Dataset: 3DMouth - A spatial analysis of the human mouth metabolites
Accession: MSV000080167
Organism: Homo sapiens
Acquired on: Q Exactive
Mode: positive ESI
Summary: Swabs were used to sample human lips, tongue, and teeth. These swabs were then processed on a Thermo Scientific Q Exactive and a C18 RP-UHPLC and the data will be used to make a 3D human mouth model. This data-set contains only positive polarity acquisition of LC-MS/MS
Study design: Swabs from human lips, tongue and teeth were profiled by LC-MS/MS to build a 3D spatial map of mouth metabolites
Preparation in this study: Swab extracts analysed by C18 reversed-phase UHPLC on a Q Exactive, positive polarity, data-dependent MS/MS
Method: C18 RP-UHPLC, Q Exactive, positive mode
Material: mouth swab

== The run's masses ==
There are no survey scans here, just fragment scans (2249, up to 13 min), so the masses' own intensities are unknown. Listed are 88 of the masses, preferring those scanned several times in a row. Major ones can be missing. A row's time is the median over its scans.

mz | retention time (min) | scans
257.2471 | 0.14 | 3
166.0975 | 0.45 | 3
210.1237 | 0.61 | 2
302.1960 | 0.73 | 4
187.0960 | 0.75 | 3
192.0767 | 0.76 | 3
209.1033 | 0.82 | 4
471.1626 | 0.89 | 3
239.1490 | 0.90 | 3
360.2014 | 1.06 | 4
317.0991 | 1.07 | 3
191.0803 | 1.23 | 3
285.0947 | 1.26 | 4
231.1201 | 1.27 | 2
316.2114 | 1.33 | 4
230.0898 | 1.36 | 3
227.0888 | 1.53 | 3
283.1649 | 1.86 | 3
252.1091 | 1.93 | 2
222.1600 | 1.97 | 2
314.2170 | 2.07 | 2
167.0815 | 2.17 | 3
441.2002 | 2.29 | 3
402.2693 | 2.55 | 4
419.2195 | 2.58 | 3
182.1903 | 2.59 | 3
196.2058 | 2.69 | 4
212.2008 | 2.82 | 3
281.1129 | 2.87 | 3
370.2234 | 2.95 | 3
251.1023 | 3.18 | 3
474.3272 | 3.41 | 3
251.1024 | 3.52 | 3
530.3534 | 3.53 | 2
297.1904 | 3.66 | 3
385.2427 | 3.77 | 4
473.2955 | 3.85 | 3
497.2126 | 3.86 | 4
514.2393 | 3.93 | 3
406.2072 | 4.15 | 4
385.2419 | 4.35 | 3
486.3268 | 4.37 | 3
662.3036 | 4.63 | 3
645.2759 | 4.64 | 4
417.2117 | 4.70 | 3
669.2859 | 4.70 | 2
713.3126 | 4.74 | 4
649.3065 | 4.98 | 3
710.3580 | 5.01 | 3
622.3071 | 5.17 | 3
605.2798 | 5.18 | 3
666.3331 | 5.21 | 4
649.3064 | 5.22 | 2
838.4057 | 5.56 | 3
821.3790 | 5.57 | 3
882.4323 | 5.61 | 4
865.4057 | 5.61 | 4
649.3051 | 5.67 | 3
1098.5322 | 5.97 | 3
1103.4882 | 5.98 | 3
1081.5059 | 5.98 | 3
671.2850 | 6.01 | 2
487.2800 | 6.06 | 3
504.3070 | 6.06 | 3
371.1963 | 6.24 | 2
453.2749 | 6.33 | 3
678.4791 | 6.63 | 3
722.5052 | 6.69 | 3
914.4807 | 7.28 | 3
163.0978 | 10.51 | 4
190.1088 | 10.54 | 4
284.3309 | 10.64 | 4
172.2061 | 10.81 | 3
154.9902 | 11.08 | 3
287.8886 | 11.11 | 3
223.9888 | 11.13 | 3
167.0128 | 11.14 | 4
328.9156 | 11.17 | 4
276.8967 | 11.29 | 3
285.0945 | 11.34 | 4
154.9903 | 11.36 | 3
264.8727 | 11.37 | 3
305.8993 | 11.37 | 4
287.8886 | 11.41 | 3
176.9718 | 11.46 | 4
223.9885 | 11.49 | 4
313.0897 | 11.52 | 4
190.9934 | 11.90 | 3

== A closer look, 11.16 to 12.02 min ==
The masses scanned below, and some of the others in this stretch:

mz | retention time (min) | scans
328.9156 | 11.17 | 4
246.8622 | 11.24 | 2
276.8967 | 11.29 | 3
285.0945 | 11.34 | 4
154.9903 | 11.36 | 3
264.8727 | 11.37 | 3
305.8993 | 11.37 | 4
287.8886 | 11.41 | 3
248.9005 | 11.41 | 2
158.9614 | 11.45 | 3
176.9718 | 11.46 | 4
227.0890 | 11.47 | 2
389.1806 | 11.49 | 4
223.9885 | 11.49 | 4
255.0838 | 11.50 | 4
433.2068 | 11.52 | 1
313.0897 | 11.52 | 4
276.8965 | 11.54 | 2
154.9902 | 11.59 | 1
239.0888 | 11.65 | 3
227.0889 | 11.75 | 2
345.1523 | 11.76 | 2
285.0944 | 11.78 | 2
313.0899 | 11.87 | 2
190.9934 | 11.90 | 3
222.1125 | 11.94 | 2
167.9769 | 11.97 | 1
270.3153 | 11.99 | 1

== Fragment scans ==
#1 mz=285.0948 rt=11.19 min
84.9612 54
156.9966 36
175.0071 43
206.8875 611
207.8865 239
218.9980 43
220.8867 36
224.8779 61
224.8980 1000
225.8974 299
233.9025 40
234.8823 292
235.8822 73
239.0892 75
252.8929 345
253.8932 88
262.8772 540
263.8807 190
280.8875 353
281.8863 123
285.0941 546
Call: Ion formula probably C11H18NaO7+. This ion alone may not settle the call. Much of the strong signal is not assigned to this ion.

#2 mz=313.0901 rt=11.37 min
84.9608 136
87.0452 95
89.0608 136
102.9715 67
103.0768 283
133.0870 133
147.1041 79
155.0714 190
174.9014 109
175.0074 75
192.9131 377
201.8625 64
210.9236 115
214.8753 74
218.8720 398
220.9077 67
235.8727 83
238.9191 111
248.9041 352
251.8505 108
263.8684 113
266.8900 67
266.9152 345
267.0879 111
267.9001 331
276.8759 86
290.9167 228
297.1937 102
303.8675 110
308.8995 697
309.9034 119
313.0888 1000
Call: Low-mass fragments fit 103.0768 C5H11O2+, 89.0608 C4H9O2+, 87.0452 C4H7O2+. Often a marker: 89.0608 (polyethylene glycol unit); isomers are possible. Formula: undetermined. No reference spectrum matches.

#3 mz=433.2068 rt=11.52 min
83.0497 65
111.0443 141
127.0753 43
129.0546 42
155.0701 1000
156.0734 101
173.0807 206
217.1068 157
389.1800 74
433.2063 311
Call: Tentatively 1,4,7,14,17,20-hexaoxacyclohexacosane-8,13,21,26-tetrone, O=C1CCCCC(=O)OCCOCCOC(=O)CCCCC(=O)OCCOCCO1 (C20H32O10, [M+H]+).
Candidates for C20H32O10 [M+H]+, with the chance of each:
1,4,7,14,17,20-hexaoxacyclohexacosane-8,13,21,26-tetrone, O=C1CCCCC(=O)OCCOCCOC(=O)CCCCC(=O)OCCOCCO1: 0.67
not listed: 0.33
Annotated peaks:
433.2063 = C20H33O10+ precursor
389.1800 = C18H29O9+ (C2H4O lost)
217.1068 = C10H17O5+
173.0807 = C8H13O4+
129.0546 = C6H9O3+
127.0753 = C7H11O2+
111.0443 = C6H7O2+
83.0497 = C5H7O+

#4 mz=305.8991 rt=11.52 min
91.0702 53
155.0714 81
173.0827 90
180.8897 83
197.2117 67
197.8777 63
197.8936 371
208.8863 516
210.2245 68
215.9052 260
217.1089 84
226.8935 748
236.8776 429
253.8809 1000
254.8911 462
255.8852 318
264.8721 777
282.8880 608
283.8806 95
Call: Reads as inorganic or metal-containing ion.

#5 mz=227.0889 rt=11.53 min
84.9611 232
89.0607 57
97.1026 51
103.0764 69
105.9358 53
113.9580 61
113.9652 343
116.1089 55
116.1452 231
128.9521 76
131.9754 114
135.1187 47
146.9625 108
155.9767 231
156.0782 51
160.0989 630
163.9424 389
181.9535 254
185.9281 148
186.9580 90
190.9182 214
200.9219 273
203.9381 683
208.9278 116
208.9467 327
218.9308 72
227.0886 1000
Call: Reads as inorganic or metal-containing ion. A better scan would help confirm this.

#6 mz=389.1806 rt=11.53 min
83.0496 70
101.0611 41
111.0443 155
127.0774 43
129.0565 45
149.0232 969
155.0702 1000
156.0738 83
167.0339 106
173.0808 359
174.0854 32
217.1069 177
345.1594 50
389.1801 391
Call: Tentatively 1,4,7,14,17-pentaoxacyclotricosane-8,13,18,23-tetrone, O=C1CCCCC(=O)OCCOC(=O)CCCCC(=O)OCCOCCO1 (C18H28O9, [M+H]+).
Candidates for C18H28O9 [M+H]+, with the chance of each:
1,4,7,14,17-pentaoxacyclotricosane-8,13,18,23-tetrone, O=C1CCCCC(=O)OCCOC(=O)CCCCC(=O)OCCOCCO1: 0.65
not listed: 0.35
Annotated peaks:
389.1801 = C18H29O9+ precursor
217.1069 = C10H17O5+
173.0808 = C8H13O4+
167.0339 = C8H7O4+
149.0232 = C8H5O3+
111.0443 = C6H7O2+
101.0611 = C5H9O2+
83.0496 = C5H7O+

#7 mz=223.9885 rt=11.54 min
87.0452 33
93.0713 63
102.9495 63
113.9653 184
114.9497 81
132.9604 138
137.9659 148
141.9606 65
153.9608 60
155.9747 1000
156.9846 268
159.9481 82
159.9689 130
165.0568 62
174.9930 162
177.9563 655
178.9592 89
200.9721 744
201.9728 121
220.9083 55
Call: Reads as inorganic or metal-containing ion.

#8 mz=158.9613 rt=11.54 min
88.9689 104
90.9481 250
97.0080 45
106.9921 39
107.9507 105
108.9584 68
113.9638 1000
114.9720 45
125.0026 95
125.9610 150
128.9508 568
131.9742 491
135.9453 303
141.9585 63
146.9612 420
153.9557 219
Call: Reads as salt cluster ion.

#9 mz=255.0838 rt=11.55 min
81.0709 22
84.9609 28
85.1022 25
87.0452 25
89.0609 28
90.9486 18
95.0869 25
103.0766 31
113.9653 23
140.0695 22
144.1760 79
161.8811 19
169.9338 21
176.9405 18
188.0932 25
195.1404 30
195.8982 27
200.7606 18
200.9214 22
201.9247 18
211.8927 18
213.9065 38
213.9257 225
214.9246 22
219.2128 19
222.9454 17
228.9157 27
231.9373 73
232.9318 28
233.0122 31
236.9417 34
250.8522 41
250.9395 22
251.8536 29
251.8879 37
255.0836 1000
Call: Reads as inorganic or metal-containing ion. A better scan would help confirm this.

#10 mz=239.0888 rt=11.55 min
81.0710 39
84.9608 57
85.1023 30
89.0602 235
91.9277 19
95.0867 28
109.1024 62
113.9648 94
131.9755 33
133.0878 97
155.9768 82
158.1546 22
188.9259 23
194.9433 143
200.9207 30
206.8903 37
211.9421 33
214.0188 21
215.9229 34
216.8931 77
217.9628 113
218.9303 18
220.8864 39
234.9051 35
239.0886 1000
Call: Reads as inorganic or metal-containing ion. A better scan would help confirm this.

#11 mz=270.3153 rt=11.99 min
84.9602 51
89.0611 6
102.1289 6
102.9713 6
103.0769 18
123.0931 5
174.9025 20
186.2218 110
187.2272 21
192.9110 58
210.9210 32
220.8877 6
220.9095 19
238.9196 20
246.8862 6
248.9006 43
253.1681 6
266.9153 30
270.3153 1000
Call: Ion formula probably C18H40N+.

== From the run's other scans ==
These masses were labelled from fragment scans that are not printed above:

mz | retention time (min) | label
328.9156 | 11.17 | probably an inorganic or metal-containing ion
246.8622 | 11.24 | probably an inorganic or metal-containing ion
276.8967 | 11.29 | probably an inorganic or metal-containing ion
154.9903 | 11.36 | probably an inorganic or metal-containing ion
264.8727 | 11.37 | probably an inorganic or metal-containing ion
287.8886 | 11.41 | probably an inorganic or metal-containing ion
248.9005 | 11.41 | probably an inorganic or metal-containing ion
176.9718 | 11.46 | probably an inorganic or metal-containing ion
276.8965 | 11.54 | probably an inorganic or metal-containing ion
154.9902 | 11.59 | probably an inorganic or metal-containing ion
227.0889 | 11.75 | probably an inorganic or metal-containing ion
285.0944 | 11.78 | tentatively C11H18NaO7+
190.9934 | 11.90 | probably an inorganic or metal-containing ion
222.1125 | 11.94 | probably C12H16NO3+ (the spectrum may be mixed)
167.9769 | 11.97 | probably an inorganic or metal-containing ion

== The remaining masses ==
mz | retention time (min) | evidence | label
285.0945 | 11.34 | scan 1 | tentatively C11H18NaO7+ (the spectrum may be mixed)
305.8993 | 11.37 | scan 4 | probably an inorganic or metal-containing ion
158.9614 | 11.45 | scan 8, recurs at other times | probably a salt cluster ion (perhaps background, or a peak's tail)
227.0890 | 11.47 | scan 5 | probably an inorganic or metal-containing ion
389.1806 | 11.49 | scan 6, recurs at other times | tentatively 1,4,7,14,17-pentaoxacyclotricosane-8,13,18,23-tetrone, C18H28O9 [M+H]+, usually a lab contaminant (perhaps background, or a peak's tail)
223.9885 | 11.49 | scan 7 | probably an inorganic or metal-containing ion
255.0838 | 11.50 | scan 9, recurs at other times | probably an inorganic or metal-containing ion (perhaps background, or a peak's tail)
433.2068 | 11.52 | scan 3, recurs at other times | tentatively 1,4,7,14,17,20-hexaoxacyclohexacosane-8,13,21,26-tetrone, C20H32O10 [M+H]+, usually a lab contaminant (perhaps background, or a peak's tail)
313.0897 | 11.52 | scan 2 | no label
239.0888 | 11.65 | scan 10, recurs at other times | probably an inorganic or metal-containing ion (perhaps background, or a peak's tail)
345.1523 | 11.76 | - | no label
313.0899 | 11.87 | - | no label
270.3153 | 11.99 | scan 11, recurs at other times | tentatively C18H40N+ (perhaps background, or a peak's tail)